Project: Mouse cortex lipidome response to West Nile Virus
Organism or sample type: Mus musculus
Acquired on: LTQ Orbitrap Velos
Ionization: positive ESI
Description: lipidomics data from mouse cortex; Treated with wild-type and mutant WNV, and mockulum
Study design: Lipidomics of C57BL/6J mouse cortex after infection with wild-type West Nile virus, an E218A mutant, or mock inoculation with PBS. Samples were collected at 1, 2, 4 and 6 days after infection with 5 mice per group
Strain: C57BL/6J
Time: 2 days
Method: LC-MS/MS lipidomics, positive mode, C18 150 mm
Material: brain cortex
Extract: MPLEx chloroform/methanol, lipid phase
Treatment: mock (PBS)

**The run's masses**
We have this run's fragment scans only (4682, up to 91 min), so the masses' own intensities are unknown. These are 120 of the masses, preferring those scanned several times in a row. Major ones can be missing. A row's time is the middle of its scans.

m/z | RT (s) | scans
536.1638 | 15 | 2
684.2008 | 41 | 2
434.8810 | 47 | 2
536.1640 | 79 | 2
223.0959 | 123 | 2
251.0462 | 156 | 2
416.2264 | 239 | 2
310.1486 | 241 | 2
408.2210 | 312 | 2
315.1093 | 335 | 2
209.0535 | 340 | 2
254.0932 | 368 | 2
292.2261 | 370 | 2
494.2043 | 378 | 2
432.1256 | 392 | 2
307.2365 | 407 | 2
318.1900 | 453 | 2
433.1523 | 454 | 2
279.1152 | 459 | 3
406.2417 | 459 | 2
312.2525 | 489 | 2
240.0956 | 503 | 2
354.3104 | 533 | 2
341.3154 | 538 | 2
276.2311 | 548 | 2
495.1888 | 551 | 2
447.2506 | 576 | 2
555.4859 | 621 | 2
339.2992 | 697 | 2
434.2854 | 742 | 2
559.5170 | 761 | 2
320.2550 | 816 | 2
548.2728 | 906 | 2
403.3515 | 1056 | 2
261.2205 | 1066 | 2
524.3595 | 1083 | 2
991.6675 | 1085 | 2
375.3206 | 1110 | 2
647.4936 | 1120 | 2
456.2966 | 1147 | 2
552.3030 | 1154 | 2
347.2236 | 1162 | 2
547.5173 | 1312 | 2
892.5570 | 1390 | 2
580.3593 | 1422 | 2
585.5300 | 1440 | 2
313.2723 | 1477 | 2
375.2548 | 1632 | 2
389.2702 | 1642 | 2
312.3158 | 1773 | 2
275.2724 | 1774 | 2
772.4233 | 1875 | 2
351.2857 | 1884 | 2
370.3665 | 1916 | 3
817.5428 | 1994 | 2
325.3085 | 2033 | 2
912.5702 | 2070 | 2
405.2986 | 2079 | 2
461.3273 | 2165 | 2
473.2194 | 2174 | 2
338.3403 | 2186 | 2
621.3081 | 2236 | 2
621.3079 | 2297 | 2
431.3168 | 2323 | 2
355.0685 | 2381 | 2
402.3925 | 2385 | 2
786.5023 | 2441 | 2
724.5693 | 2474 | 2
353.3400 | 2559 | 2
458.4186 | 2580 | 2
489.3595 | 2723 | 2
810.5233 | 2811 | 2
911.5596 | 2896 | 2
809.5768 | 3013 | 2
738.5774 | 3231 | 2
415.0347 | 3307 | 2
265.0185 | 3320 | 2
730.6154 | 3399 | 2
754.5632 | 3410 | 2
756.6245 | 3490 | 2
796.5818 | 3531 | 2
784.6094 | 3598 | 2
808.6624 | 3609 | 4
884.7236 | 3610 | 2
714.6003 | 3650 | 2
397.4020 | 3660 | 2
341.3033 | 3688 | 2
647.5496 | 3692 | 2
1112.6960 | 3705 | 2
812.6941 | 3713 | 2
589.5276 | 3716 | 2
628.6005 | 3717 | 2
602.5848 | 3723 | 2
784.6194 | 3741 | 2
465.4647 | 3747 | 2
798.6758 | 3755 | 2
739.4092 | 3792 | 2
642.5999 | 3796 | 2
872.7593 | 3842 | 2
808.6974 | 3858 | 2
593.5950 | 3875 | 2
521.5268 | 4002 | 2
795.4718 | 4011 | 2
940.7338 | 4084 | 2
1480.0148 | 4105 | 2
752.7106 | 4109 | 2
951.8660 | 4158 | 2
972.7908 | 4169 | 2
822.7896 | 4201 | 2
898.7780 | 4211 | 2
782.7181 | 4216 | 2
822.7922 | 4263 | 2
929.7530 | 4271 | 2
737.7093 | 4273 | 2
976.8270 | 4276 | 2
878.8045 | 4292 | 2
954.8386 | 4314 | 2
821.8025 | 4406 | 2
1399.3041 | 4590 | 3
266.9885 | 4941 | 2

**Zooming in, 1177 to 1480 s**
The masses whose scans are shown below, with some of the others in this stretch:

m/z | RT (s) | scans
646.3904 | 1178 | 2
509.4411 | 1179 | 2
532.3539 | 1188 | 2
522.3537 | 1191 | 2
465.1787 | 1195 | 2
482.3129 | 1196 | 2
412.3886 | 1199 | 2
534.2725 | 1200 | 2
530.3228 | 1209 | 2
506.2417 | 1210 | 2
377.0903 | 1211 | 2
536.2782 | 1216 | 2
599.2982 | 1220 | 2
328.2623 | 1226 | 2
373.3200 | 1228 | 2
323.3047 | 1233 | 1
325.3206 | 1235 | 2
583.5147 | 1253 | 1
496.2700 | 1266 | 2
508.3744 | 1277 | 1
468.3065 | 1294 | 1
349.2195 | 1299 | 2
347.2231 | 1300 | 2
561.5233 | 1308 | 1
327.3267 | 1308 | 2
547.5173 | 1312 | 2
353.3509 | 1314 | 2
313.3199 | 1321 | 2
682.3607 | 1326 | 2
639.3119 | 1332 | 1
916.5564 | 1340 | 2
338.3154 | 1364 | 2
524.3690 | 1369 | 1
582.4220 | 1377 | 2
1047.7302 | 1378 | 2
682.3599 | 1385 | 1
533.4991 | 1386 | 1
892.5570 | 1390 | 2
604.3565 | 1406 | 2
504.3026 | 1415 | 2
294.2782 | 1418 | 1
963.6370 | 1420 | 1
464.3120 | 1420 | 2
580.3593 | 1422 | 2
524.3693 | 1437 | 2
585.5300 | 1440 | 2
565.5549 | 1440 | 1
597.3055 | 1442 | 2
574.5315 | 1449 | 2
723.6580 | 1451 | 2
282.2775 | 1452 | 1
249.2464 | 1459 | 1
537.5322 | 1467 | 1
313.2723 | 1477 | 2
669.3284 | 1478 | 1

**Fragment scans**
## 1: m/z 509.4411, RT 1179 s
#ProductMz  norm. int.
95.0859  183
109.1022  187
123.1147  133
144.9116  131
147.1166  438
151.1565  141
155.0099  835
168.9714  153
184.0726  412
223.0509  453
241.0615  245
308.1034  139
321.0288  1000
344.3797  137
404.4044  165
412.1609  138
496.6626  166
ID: Fragments with one fitting formula: 147.1166 C11H15+, 95.0859 C7H11+.

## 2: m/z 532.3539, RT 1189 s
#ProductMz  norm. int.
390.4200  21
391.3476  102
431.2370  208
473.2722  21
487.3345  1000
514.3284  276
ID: Neutral losses: CH3NO to 487.3345. Formula candidates: C38H46NO+ 0.08.

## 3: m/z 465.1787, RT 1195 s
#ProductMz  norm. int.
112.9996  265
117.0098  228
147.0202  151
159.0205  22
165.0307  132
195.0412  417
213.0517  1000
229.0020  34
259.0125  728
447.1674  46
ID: Formula candidates: C20H35O8P2+ 0.52. The first would be C20H34O8P2 as [M+H]+. Assuming C20H35O8P2+: assigned product ions: 447.1674 C20H33O7P2+, 259.0125 C6H13O7P2+, 195.0412 C6H12O5P+, 165.0307 C5H10O4P+, 147.0202 C5H8O3P+, 112.9996 CH6O4P+.

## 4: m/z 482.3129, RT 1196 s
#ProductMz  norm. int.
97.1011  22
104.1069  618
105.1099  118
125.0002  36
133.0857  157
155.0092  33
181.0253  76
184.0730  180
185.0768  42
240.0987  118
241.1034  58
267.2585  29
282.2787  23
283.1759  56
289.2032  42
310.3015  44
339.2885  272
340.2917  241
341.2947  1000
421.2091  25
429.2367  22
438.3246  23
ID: Neutral losses: C2H8NO4P to 341.2947. Fragments with one fitting formula: 133.0857 C6H13O3+, 104.1069 C5H14NO+. Commonly read as 133.0857 (polyethylene glycol unit), 104.1069 (choline), though other structures fit.

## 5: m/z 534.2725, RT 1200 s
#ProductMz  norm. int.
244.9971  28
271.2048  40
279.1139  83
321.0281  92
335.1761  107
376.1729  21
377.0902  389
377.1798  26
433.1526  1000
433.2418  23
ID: Tentative composition C34H36N3O3+. A better scan would help confirm this.
Annotated peaks: 271.2048 C19H27O+; 335.1761 C21H23N2O2+ loss of C13H13NO; 377.0902 C24H13N2O3+ loss of C10H23N; 433.1526 C28H21N2O3+ loss of C6H15N

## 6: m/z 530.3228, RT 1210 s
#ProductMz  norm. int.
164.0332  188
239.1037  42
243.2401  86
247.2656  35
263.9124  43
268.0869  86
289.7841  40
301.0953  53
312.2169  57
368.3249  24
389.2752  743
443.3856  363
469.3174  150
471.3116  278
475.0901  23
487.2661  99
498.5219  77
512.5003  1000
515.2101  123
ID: The ion is C27H49NO7P+. A better scan would help confirm this.

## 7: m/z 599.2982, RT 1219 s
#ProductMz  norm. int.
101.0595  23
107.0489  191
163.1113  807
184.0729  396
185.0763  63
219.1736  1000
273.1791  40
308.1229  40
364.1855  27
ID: Fragments with one fitting formula: 163.1113 C11H15O+, 107.0489 C7H7O+.

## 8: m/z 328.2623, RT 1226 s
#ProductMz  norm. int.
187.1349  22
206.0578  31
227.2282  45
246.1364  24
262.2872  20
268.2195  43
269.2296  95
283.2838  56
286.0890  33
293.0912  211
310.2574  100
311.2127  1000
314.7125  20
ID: Tentative composition C22H34NO+. A better scan would help confirm this. Some main peaks are unassigned, so the spectrum may be mixed.

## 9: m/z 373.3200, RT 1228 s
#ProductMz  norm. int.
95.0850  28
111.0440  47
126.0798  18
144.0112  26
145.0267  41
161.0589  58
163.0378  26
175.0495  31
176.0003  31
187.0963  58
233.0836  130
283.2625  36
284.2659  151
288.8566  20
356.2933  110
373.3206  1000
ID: Neutral losses: NH3 to 356.2933. Fragments with one fitting formula: 111.0440 C6H7O2+, 95.0850 C7H11+.

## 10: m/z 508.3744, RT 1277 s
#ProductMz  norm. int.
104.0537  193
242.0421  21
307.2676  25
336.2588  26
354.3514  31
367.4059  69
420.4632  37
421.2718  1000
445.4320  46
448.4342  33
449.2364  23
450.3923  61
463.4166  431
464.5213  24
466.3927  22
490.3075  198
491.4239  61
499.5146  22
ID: Tentative composition C26H55NO6P+.
Annotated peaks: 421.2718 C21H42O6P+ loss of C5H13N

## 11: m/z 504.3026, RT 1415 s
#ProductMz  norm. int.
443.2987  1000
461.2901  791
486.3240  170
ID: The ion is C23H48NNaO7P+. A better scan would help confirm this.

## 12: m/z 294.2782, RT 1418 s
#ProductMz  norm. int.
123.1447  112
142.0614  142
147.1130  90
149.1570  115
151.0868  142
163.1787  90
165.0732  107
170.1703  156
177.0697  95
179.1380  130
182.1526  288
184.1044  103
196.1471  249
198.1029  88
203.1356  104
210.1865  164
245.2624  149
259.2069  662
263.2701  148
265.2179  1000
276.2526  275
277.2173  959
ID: Tentative composition C19H36NO+. A better scan would help confirm this.

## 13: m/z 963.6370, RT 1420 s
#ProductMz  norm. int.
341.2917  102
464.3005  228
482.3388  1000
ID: The ion is C46H97N2O14P2+. A better scan would help confirm this.
Annotated peaks: 464.3005 C26H42NO6+; 482.3388 C27H49NO4P+

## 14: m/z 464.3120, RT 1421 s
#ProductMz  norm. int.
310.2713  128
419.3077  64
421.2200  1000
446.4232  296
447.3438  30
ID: The ion is C23H47NO6P+. A better scan would help confirm this. Some main peaks are unassigned, so the spectrum may be mixed.

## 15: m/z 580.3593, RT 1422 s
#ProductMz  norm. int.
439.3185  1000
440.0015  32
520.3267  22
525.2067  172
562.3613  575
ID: The ion is C28H55NO9P+. A better scan would help confirm this.
Annotated peaks: 439.3185 C22H48O6P+ loss of C6H7NO3

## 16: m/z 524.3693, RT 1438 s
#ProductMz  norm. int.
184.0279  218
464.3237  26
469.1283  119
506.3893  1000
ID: Tentative composition C26H55NO7P+. Some main peaks are unassigned, so the spectrum may be mixed.

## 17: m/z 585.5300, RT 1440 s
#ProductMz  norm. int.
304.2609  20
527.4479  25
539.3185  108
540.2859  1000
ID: The ion is C36H70N2NaO2+. This ion alone may not settle the call. Some main peaks are unassigned, so the spectrum may be mixed.

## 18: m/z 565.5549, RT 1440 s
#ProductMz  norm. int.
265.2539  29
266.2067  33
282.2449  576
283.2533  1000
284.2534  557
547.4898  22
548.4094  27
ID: Tentative composition C36H71N2O2+. The selected precursor is its M+2 isotope peak.

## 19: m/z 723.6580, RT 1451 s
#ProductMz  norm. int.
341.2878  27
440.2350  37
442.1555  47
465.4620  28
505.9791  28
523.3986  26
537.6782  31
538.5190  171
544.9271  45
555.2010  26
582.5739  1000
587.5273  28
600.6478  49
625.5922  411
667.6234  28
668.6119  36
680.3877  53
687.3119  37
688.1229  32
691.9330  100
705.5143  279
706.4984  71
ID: Formula candidates: C44H87N2O5+ 0.14.

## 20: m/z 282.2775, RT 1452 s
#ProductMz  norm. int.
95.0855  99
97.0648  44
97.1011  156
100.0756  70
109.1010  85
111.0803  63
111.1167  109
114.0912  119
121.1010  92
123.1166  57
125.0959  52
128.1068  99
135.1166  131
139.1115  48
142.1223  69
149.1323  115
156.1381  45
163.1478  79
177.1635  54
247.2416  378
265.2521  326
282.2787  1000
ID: A weak lead: FA 18:1 amide, C18H35NO, [M+H]+.
Annotated peaks: 95.0855 C7H11+ loss of C11H25NO; 97.0648 C6H9O+ loss of C12H27N; 97.1011 C7H13+ loss of C11H23NO; 100.0756 C5H10NO+ loss of C13H26; 109.1010 C8H13+ loss of C10H23NO; 111.0803 C7H11O+ loss of C11H25N; 111.1167 C8H15+ loss of C10H21NO; 114.0912 C6H12NO+ loss of C12H24; 121.1010 C9H13+; 123.1166 C9H15+ loss of C9H21NO; 125.0959 C8H13O+ loss of C10H23N; 128.1068 C7H14NO+ loss of C11H22; 135.1166 C10H15+; 139.1115 C9H15O+ loss of C9H21N; 142.1223 C8H16NO+ loss of C10H20; 149.1323 C11H17+; 156.1381 C9H18NO+ loss of C9H18; 247.2416 C18H31+ loss of H2O + NH3; 265.2521 C18H33O+ loss of NH3; 282.2787 C18H36NO+ precursor

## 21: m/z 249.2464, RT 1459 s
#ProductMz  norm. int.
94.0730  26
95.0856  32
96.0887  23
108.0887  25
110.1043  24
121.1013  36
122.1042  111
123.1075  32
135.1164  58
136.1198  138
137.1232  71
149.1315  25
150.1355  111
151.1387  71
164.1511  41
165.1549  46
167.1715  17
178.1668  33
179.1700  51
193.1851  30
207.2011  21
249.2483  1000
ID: Neutral losses: C3H6 to 207.2011, C4H8 to 193.1851.

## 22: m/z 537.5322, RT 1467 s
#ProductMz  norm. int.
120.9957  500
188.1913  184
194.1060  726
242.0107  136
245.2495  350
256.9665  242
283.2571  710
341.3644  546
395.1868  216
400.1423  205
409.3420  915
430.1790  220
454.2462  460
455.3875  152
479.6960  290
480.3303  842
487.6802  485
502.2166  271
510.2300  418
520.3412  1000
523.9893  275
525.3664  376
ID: Reads as siloxane background ion. A better scan would help confirm this.

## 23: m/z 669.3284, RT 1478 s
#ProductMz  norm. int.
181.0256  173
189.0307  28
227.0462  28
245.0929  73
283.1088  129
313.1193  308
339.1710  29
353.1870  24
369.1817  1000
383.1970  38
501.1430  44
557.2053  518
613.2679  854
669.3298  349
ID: Neutral losses: C4H8 to 613.2679. Formula candidates: C41H46N2NaO5+ 0.22.

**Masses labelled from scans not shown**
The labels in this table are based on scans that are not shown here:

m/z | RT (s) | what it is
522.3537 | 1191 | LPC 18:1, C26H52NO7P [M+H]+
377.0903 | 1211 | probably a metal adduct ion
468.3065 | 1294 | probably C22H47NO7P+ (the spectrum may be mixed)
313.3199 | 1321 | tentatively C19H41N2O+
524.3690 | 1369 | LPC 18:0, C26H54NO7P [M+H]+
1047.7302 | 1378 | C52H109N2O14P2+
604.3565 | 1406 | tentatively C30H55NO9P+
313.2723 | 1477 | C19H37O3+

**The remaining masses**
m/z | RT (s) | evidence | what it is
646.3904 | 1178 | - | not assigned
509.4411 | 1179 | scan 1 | not assigned
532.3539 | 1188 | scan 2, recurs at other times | not assigned (perhaps background, or a peak's tail)
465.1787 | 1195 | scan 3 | not assigned
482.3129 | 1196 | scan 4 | not assigned
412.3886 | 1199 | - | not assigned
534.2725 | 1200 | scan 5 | tentatively C34H36N3O3+
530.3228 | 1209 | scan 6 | probably C27H49NO7P+
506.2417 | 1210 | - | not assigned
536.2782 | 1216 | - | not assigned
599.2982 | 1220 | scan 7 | not assigned
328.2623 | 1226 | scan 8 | tentatively C22H34NO+ (the spectrum may be mixed)
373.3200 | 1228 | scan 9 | not assigned
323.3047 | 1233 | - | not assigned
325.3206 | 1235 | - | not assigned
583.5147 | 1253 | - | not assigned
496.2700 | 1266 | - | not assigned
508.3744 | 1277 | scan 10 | tentatively C26H55NO6P+
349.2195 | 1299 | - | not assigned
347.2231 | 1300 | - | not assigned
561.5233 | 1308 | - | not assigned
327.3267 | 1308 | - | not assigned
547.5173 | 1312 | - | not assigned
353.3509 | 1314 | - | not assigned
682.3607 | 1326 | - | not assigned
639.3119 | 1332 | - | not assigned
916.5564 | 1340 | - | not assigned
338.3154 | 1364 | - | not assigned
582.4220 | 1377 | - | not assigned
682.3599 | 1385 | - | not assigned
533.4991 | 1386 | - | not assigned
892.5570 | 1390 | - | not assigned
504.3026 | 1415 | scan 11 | probably C23H48NNaO7P+
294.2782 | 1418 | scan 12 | tentatively C19H36NO+
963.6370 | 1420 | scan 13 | probably C46H97N2O14P2+
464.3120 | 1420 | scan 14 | probably C23H47NO6P+ (the spectrum may be mixed)
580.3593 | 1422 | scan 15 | probably C28H55NO9P+
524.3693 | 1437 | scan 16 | tentatively C26H55NO7P+ (the spectrum may be mixed)
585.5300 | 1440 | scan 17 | probably C36H70N2NaO2+ (the spectrum may be mixed)
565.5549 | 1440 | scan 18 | perhaps an isotope peak of C36H71N2O2+
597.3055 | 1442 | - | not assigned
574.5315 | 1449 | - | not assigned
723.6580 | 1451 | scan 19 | not assigned
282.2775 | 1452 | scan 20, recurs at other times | tentatively FA 18:1 amide, C18H35NO [M+H]+, usually a lab contaminant (perhaps background, or a peak's tail)
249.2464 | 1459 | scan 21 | not assigned
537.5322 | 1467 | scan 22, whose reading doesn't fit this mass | not assigned
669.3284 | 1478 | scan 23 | not assigned